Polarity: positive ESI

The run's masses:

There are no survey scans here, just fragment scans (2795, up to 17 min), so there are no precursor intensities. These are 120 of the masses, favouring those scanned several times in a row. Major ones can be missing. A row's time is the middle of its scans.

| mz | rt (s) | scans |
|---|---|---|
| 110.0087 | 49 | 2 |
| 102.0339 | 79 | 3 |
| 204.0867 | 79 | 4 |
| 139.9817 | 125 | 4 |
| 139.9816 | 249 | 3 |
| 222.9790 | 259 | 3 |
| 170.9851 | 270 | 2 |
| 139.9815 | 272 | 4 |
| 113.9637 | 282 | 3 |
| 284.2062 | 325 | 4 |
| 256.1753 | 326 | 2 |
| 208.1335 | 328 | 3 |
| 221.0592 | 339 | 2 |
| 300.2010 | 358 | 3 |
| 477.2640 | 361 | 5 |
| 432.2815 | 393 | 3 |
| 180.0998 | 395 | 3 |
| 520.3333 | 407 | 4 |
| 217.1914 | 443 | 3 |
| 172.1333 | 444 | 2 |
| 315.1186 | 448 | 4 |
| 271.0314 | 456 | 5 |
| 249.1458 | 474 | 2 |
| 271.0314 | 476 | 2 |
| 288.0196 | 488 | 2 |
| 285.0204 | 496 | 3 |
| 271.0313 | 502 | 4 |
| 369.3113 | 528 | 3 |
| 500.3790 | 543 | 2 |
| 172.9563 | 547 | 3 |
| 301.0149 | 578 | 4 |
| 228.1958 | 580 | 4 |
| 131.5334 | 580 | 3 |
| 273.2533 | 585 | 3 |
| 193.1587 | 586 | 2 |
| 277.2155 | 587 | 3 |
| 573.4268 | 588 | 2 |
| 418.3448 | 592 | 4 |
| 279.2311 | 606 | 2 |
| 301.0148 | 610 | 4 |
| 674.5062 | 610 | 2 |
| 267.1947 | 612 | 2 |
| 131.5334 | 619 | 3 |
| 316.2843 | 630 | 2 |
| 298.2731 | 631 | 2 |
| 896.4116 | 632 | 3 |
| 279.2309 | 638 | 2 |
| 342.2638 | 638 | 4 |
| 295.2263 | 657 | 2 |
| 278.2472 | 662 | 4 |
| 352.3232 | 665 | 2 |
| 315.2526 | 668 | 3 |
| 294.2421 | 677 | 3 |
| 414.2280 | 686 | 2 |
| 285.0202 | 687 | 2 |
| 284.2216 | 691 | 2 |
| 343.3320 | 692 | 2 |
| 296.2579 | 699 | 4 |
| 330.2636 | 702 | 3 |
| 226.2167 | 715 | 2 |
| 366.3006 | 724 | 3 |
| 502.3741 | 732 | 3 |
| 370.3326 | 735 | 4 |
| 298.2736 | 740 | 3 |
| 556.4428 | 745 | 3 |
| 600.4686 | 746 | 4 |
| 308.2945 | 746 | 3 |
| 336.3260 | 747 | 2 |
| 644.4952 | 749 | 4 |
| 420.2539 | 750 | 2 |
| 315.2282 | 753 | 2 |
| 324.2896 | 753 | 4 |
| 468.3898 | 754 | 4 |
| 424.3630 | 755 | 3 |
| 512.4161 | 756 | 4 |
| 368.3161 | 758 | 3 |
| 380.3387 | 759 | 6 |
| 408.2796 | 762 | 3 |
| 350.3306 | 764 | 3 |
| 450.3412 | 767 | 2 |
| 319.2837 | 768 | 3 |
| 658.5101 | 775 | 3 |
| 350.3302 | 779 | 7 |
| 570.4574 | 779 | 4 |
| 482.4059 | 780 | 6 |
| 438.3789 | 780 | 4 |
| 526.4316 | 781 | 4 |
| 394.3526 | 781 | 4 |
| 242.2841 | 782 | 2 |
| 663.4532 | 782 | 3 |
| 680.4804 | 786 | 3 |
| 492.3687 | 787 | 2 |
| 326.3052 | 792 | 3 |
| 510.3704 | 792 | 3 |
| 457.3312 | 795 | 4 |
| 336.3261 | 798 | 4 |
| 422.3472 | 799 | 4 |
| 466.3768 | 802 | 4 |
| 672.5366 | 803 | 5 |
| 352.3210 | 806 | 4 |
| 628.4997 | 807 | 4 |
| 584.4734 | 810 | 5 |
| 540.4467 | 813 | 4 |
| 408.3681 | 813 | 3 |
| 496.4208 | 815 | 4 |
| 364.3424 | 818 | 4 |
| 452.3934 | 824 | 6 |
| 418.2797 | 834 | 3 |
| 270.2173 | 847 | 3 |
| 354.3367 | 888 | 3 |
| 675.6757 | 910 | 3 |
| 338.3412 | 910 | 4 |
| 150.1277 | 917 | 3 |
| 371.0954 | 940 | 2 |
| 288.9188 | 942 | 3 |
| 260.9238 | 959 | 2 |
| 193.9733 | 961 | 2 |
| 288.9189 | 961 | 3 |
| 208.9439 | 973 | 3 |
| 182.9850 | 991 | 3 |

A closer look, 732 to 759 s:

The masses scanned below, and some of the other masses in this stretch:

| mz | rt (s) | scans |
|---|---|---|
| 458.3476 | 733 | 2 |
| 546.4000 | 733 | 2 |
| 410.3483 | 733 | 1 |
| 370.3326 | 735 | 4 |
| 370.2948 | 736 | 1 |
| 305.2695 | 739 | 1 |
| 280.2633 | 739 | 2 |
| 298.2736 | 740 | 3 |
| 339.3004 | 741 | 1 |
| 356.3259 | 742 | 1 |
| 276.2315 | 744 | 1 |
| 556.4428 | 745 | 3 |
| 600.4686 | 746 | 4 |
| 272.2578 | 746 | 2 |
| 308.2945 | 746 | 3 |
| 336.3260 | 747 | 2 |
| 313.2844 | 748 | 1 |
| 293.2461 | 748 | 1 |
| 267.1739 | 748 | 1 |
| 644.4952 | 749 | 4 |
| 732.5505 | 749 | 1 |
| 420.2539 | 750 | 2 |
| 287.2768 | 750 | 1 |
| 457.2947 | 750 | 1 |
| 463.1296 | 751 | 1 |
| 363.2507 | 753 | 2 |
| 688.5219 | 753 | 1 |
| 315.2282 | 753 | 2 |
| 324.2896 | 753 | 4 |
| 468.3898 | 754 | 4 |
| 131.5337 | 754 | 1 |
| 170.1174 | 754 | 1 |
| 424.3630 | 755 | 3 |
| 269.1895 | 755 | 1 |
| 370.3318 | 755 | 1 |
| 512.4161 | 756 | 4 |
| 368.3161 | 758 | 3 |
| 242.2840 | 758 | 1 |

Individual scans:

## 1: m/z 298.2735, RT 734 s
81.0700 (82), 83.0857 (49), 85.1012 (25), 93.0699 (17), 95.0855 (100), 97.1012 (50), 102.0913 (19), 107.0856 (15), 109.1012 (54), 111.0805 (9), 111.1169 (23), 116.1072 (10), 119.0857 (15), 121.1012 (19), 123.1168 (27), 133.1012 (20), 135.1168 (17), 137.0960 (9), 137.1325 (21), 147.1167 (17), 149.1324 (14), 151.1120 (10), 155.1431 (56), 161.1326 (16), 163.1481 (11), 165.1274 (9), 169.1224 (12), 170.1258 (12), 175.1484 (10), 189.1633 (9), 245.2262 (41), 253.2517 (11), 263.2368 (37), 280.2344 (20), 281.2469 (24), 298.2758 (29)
Ion formula C18H36NO2+; adduct and structure open. Estimated probability 1.00. Class: Fatty Acyls.
Peak formulas, by exact mass:
  81.0700: C6H9+
  83.0857: C6H11+
  85.1012: C6H13+
  93.0699: C7H9+
  95.0855: C7H11+
  97.1012: C7H13+
  102.0913: C5H12NO+
  107.0856: C8H11+
  109.1012: C8H13+
  111.0805: C7H11O+
  111.1169: C8H15+
  116.1072: C6H14NO+
  119.0857: C9H11+
  121.1012: C9H13+
  123.1168: C9H15+
  133.1012: C10H13+
  135.1168: C10H15+
  137.0960: C9H13O+
  137.1325: C10H17+
  147.1167: C11H15+
  149.1324: C11H17+
  151.1120: C10H15O+
  155.1431: C10H19O+
  161.1326: C12H17+
  163.1481: C12H19+
  169.1224: C10H17O2+
  245.2262: C18H29+ (loss of 2 H2O + NH3)
  253.2517: C17H33O+ (loss of CH3NO)
  263.2368: C18H31O+ (loss of H2O + NH3)
  281.2469: C18H33O2+ (loss of NH3)
  298.2758: C18H36NO2+ (precursor)

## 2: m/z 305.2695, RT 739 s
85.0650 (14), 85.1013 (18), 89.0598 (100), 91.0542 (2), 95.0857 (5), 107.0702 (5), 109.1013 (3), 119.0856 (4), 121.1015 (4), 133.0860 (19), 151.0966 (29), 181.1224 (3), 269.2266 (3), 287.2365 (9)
Tentatively 2-[2-(2-undecoxyethoxy)ethoxy]ethanol, CCCCCCCCCCCOCCOCCOCCO or a related isomer (C17H36O4, [M+H]+). Estimated probability 0.70. Class: Organooxygen compounds.
Peak formulas, by exact mass:
  85.0650: C5H9O+
  85.1013: C6H13+
  95.0857: C7H11+
  107.0702: C4H11O3+
  151.0966: C6H15O4+

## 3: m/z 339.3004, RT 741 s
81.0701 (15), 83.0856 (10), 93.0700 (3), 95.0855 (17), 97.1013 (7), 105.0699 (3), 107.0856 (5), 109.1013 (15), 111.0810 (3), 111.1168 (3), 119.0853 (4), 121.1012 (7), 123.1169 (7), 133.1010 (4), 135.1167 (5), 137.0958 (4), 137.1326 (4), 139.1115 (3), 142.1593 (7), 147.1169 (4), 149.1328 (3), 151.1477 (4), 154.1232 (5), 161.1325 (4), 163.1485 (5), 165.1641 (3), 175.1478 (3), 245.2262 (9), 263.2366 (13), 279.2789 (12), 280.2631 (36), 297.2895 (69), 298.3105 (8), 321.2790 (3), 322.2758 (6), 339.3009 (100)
Ion formula C20H39N2O2+; adduct and structure open. Estimated probability 0.93.
Peak formulas, by exact mass:
  81.0701: C6H9+
  83.0856: C6H11+
  93.0700: C7H9+
  95.0855: C7H11+
  97.1013: C7H13+
  105.0699: C8H9+
  107.0856: C8H11+
  109.1013: C8H13+
  111.1168: C8H15+
  119.0853: C9H11+
  121.1012: C9H13+
  123.1169: C9H15+
  133.1010: C10H13+
  135.1167: C10H15+
  137.0958: C9H13O+
  137.1326: C10H17+
  142.1593: C9H20N+
  147.1169: C11H15+
  149.1328: C11H17+
  151.1477: C11H19+
  154.1232: C9H16NO+
  161.1325: C12H17+
  163.1485: C12H19+
  245.2262: C18H29+
  263.2366: C18H31O+ (loss of C2H8N2O)
  279.2789: C18H35N2+ (loss of C2H4O2)
  280.2631: C18H34NO+ (loss of C2H5NO)
  297.2895: C18H37N2O+ (loss of C2H2O)
  322.2758: C20H36NO2+ (loss of NH3)
  339.3009: C20H39N2O2+ (precursor)

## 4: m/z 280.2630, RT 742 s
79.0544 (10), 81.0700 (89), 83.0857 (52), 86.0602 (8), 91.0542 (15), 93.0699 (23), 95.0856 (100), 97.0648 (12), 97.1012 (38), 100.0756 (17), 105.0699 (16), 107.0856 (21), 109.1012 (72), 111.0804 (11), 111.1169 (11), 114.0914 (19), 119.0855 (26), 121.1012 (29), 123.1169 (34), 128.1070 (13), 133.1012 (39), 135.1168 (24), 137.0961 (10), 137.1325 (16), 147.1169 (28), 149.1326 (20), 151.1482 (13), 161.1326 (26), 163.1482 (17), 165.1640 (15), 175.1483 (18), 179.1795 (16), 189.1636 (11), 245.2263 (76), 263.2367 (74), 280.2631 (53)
Ion formula C18H34NO+; adduct and structure open. Estimated probability 0.99. Class: Fatty Acyls.
Peak formulas, by exact mass:
  79.0544: C6H7+
  81.0700: C6H9+
  83.0857: C6H11+
  86.0602: C4H8NO+
  91.0542: C7H7+
  93.0699: C7H9+
  95.0856: C7H11+
  97.0648: C6H9O+
  97.1012: C7H13+
  100.0756: C5H10NO+
  105.0699: C8H9+
  107.0856: C8H11+
  109.1012: C8H13+
  111.0804: C7H11O+
  111.1169: C8H15+
  114.0914: C6H12NO+
  119.0855: C9H11+
  121.1012: C9H13+
  123.1169: C9H15+
  128.1070: C7H14NO+
  133.1012: C10H13+
  135.1168: C10H15+
  137.0961: C9H13O+
  137.1325: C10H17+
  147.1169: C11H15+
  149.1326: C11H17+
  151.1482: C11H19+
  163.1482: C12H19+
  165.1640: C12H21+
  179.1795: C13H23+
  245.2263: C18H29+ (loss of H2O + NH3)
  263.2367: C18H31O+ (loss of NH3)
  280.2631: C18H34NO+ (precursor)

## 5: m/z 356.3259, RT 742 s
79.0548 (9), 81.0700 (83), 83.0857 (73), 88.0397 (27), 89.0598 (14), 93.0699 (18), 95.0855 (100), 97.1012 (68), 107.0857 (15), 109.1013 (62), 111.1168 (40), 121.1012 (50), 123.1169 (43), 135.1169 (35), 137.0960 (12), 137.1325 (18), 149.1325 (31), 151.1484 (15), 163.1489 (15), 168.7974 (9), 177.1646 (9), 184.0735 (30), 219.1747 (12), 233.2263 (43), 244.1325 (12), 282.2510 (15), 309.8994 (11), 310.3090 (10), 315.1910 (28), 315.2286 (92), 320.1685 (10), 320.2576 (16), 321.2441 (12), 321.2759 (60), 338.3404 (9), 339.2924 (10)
Low-mass fragments fit 151.1484 C11H19+, 149.1325 C11H17+, 137.1325 C10H17+, 135.1169 C10H15+, 123.1169 C9H15+, 121.1012 C9H13+, 111.1168 C8H15+, 109.1013 C8H13+, 107.0857 C8H11+, 97.1012 C7H13+, 95.0855 C7H11+, 93.0699 C7H9+, 89.0598 C4H9O2+, 88.0397 C3H6NO2+, 83.0857 C6H11+, 81.0700 C6H9+, 79.0548 C6H7+. Formula: undetermined. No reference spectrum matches.

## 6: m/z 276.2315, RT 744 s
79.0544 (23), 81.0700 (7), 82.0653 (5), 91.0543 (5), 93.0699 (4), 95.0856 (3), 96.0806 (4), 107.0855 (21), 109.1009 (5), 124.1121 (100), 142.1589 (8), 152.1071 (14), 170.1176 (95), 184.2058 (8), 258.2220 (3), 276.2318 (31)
Best ion formula, uncertain: C18H30NO+. Estimated probability 0.83.
Peak formulas, by exact mass:
  79.0544: C6H7+
  81.0700: C6H9+
  82.0653: C5H8N+
  91.0543: C7H7+
  93.0699: C7H9+
  107.0855: C8H11+
  109.1009: C8H13+
  124.1121: C8H14N+
  142.1589: C9H20N+
  152.1071: C9H14NO+
  184.2058: C12H26N+ (loss of C6H4O)
  276.2318: C18H30NO+ (precursor)

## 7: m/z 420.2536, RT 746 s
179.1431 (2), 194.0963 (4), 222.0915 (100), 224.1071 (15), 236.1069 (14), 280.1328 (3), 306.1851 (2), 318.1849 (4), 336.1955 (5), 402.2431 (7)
Ion formula C27H34NO3+; adduct and structure open. Estimated probability 0.99.
Peak formulas, by exact mass:
  222.0915: C15H12NO+
  224.1071: C15H14NO+
  236.1069: C16H14NO+
  318.1849: C22H24NO+
  336.1955: C22H26NO2+ (loss of C5H8O)
  402.2431: C27H32NO2+ (loss of H2O)

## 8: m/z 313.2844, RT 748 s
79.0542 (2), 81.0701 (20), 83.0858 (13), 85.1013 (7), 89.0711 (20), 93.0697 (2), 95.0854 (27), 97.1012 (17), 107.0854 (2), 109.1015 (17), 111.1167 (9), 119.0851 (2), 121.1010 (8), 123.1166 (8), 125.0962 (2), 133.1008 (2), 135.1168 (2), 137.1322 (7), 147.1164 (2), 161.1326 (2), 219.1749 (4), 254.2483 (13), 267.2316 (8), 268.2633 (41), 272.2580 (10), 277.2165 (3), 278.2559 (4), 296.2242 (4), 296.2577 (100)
C18H37N2O2+; most likely C18H36N2O2 as [M+H]+. No structure assigned. Estimated probability 0.84.
Peak formulas, by exact mass:
  81.0701: C6H9+
  83.0858: C6H11+
  85.1013: C6H13+
  89.0711: C3H9N2O+
  95.0854: C7H11+
  97.1012: C7H13+
  109.1015: C8H13+
  111.1167: C8H15+
  121.1010: C9H13+
  123.1166: C9H15+
  137.1322: C10H17+
  254.2483: C16H32NO+ (loss of C2H5NO)
  267.2316: C17H31O2+ (loss of CH6N2)
  268.2633: C17H34NO+ (loss of CH3NO)
  272.2580: C16H34NO2+ (loss of C2H3N)
  296.2577: C18H34NO2+ (loss of NH3)

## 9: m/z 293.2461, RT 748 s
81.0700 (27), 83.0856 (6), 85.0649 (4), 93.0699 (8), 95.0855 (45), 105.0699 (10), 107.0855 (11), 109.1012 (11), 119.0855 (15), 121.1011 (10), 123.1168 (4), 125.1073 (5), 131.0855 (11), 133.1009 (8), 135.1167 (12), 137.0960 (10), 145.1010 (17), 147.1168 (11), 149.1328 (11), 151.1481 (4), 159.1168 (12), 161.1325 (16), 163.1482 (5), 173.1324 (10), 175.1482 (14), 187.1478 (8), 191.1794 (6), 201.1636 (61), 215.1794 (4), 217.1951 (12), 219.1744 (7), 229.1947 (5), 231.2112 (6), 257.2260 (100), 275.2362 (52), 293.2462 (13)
C19H33O2+; most likely C19H32O2 as [M+H]+. No structure assigned. Estimated probability 0.86.
Peak formulas, by exact mass:
  81.0700: C6H9+
  83.0856: C6H11+
  93.0699: C7H9+
  95.0855: C7H11+
  105.0699: C8H9+
  107.0855: C8H11+
  109.1012: C8H13+
  119.0855: C9H11+
  121.1011: C9H13+
  123.1168: C9H15+
  131.0855: C10H11+
  133.1009: C10H13+
  135.1167: C10H15+
  137.0960: C9H13O+
  145.1010: C11H13+
  147.1168: C11H15+
  149.1328: C11H17+
  151.1481: C11H19+
  159.1168: C12H15+
  161.1325: C12H17+
  163.1482: C12H19+
  175.1482: C13H19+
  191.1794: C14H23+
  215.1794: C16H23+
  217.1951: C16H25+ (loss of C3H8O2)
  219.1744: C15H23O+ (loss of C4H10O)
  229.1947: C17H25+
  231.2112: C17H27+ (loss of C2H6O2)
  257.2260: C19H29+ (loss of 2 H2O)
  275.2362: C19H31O+ (loss of H2O)
  293.2462: C19H33O2+ (precursor)

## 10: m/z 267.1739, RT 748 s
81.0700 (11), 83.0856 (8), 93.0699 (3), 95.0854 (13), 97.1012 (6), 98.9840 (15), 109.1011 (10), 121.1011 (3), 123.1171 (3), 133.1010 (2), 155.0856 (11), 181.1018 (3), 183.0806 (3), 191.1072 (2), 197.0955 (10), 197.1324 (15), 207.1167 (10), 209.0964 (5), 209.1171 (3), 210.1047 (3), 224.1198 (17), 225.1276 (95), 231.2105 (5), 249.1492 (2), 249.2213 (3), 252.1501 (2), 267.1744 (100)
Ion formula C19H23O+; adduct and structure open. Estimated probability 1.00.
Peak formulas, by exact mass:
  81.0700: C6H9+
  83.0856: C6H11+
  95.0854: C7H11+
  97.1012: C7H13+
  109.1011: C8H13+
  155.0856: C12H11+
  197.0955: C14H13O+ (loss of C5H10)
  197.1324: C15H17+ (loss of C4H6O)
  207.1167: C16H15+ (loss of C3H8O)
  209.0964: C15H13O+ (loss of C4H10)
  224.1198: C16H16O+•
  225.1276: C16H17O+ (loss of C3H6)
  267.1744: C19H23O+ (precursor)

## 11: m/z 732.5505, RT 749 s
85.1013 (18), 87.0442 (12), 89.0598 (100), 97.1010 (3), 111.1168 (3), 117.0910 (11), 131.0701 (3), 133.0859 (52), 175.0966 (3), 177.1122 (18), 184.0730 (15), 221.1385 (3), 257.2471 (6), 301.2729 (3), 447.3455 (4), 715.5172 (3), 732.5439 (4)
Tentatively CCCCCCCCCCCCOCCOCCOCCOCCOCCOCCOCCOCCOCCOCCOCCOCCO or a related isomer (C36H74O13, [M+NH4]+). Estimated probability 0.55. Class: Organooxygen compounds.
Peak formulas, by exact mass:
  85.1013: C6H13+
  87.0442: C4H7O2+
  89.0598: C4H9O2+
  117.0910: C6H13O2+
  133.0859: C6H13O3+
  177.1122: C8H17O4+
  257.2471: C16H33O2+
  732.5439: C36H78NO13+ (precursor)

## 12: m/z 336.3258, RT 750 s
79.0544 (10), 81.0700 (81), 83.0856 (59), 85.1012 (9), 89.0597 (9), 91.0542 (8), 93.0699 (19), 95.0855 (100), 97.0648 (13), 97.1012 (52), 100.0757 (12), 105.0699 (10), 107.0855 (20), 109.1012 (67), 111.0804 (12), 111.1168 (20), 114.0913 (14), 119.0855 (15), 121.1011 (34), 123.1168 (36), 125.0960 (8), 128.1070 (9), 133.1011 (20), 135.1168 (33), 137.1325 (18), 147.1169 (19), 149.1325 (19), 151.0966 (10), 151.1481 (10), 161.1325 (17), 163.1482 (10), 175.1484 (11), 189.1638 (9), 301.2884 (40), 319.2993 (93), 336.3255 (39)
C22H42NO+; most likely C22H41NO as [M+H]+. No structure assigned. Estimated probability 0.95.
Peak formulas, by exact mass:
  79.0544: C6H7+
  81.0700: C6H9+
  83.0856: C6H11+
  85.1012: C6H13+
  91.0542: C7H7+
  93.0699: C7H9+
  95.0855: C7H11+
  97.0648: C6H9O+
  97.1012: C7H13+
  100.0757: C5H10NO+
  105.0699: C8H9+
  107.0855: C8H11+
  109.1012: C8H13+
  111.0804: C7H11O+
  111.1168: C8H15+
  114.0913: C6H12NO+
  119.0855: C9H11+
  121.1011: C9H13+
  123.1168: C9H15+
  125.0960: C8H13O+
  128.1070: C7H14NO+
  133.1011: C10H13+
  135.1168: C10H15+
  137.1325: C10H17+
  147.1169: C11H15+
  149.1325: C11H17+
  151.1481: C11H19+
  161.1325: C12H17+
  163.1482: C12H19+
  175.1484: C13H19+
  301.2884: C22H37+ (loss of H2O + NH3)
  319.2993: C22H39O+ (loss of NH3)
  336.3255: C22H42NO+ (precursor)

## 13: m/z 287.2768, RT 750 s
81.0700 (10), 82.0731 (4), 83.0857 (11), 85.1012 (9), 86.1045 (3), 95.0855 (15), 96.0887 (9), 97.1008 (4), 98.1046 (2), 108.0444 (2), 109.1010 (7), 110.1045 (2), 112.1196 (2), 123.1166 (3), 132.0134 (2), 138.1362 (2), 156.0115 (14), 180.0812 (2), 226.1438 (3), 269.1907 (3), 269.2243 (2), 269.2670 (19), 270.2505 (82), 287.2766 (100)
Precursor loses NH3 to 270.2505, H2O to 269.2670. Low-mass fragments fit 85.1012 C6H13+, 83.0857 C6H11+, 81.0700 C6H9+. Formula: undetermined. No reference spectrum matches.

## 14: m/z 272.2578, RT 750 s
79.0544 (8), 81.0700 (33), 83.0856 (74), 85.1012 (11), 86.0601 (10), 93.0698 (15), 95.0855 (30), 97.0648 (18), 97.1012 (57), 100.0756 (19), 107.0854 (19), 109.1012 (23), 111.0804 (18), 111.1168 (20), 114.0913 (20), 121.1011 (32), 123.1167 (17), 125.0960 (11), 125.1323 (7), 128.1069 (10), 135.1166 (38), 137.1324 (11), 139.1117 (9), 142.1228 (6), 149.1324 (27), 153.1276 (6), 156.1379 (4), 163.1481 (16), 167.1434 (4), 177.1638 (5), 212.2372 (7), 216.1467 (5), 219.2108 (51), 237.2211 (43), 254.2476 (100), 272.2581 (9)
Level 3: related to the [M+H]+ ion of 16-hydroxypalmitic acid, O=C(O)CCCCCCCCCCCCCCCO, with +HN -O (-0.9840 Da). Likely C16H33NO2, observed as [M+H]+. Likely change: O replaced by NH (such as acid to amide). The scaffold is a hypothesis.
Peak formulas, by exact mass:
  79.0544: C6H7+
  81.0700: C6H9+
  83.0856: C6H11+
  85.1012: C6H13+
  93.0698: C7H9+
  95.0855: C7H11+
  97.0648: C6H9O+
  97.1012: C7H13+
  100.0756: C5H10NO+
  107.0854: C8H11+
  109.1012: C8H13+
  111.0804: C7H11O+
  111.1168: C8H15+
  114.0913: C6H12NO+
  121.1011: C9H13+
  123.1167: C9H15+
  125.0960: C8H13O+
  125.1323: C9H17+
  128.1069: C7H14NO+
  135.1166: C10H15+
  137.1324: C10H17+
  139.1117: C9H15O+
  142.1228: C8H16NO+
  149.1324: C11H17+
  156.1379: C9H18NO+
  177.1638: C13H21+
  219.2108: C16H27+ (loss of 2 H2O + NH3)
  237.2211: C16H29O+ (loss of H2O + NH3)
  254.2476: C16H32NO+ (loss of H2O)
  272.2581: C16H34NO2+ (precursor)

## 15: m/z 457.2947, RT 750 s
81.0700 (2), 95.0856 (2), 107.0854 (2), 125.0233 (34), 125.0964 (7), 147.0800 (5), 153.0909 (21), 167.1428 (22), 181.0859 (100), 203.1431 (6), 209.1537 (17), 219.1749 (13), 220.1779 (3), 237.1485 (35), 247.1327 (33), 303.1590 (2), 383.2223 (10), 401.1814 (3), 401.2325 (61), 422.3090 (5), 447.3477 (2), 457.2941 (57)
Ion formula C28H41O5+; adduct and structure open. Estimated probability 0.97.
Peak formulas, by exact mass:
  125.0233: C6H5O3+
  125.0964: C8H13O+
  147.0800: C10H11O+
  153.0909: C9H13O2+
  167.1428: C11H19O+
  181.0859: C10H13O3+
  203.1431: C14H19O+
  209.1537: C13H21O2+
  219.1749: C15H23O+
  237.1485: C14H21O3+
  247.1327: C15H19O3+
  383.2223: C24H31O4+ (loss of C4H10O)
  401.2325: C24H33O5+ (loss of C4H8)
  457.2941: C28H41O5+ (precursor)

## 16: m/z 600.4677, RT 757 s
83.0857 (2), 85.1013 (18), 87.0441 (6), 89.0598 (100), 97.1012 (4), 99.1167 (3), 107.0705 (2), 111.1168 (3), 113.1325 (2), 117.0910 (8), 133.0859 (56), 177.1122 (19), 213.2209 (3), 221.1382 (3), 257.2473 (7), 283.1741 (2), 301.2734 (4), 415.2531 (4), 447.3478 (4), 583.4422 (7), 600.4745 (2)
Tentatively CCCCCCCCCCOCC(C)OCC(C)OCCOCCOCCOCCOCCOCCOCCO or a related isomer (C30H62O10, [M+NH4]+). Estimated probability 0.50. Class: Organooxygen compounds.
Peak formulas, by exact mass:
  85.1013: C6H13+
  87.0441: C4H7O2+
  89.0598: C4H9O2+
  97.1012: C7H13+
  117.0910: C6H13O2+
  133.0859: C6H13O3+
  177.1122: C8H17O4+
  257.2473: C16H33O2+
  301.2734: C18H37O3+
  583.4422: C30H63O10+ (loss of NH3)
  600.4745: C30H66NO10+ (precursor)

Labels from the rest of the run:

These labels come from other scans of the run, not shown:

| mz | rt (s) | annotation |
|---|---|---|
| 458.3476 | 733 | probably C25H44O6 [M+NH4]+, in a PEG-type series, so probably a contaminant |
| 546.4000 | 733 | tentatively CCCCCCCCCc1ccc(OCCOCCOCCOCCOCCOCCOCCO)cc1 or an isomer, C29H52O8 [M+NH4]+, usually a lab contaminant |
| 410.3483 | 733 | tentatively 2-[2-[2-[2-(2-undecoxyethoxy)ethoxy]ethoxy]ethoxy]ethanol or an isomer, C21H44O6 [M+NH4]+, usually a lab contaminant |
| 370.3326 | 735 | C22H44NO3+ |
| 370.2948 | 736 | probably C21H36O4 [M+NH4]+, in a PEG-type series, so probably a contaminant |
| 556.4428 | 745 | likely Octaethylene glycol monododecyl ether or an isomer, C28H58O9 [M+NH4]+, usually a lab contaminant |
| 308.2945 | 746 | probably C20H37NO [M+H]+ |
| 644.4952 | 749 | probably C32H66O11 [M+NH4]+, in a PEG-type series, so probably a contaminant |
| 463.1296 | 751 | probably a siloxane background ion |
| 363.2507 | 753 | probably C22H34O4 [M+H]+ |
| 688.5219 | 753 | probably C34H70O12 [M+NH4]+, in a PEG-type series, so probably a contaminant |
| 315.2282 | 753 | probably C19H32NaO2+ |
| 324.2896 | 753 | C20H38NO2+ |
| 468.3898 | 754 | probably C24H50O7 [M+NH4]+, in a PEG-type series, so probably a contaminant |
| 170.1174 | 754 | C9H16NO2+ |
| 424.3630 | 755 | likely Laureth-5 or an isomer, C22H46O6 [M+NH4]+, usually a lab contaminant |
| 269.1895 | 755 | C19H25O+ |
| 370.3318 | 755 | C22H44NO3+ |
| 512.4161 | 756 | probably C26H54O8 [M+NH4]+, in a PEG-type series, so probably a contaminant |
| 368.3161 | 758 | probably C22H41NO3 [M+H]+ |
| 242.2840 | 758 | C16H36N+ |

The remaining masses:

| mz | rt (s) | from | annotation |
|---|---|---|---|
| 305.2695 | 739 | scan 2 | tentatively 2-[2-(2-undecoxyethoxy)ethoxy]ethanol or an isomer, C17H36O4 [M+H]+, usually a lab contaminant |
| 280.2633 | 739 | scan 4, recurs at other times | C18H34NO+ (perhaps background, or a peak's tail) |
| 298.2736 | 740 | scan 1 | C18H36NO2+ |
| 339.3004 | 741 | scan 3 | C20H39N2O2+ |
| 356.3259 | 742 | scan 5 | not assigned |
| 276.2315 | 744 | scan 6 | tentatively C18H30NO+ |
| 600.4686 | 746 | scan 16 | tentatively CCCCCCCCCCOCC(C)OCC(C)OCCOCCOCCOCCOCCOCCOCCO or an isomer, C30H62O10 [M+NH4]+, usually a lab contaminant |
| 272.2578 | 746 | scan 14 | probably C16H33NO2 [M+H]+ |
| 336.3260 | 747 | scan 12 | probably C22H41NO [M+H]+ |
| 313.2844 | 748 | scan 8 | probably C18H36N2O2 [M+H]+ |
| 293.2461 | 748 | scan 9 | probably C19H32O2 [M+H]+ |
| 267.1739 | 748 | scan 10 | C19H23O+ |
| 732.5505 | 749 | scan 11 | tentatively CCCCCCCCCCCCOCCOCCOCCOCCOCCOCCOCCOCCOCCOCCOCCOCCO or an isomer, C36H74O13 [M+NH4]+, usually a lab contaminant |
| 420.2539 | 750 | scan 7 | C27H34NO3+ |
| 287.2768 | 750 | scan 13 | not assigned |
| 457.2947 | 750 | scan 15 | C28H41O5+ |
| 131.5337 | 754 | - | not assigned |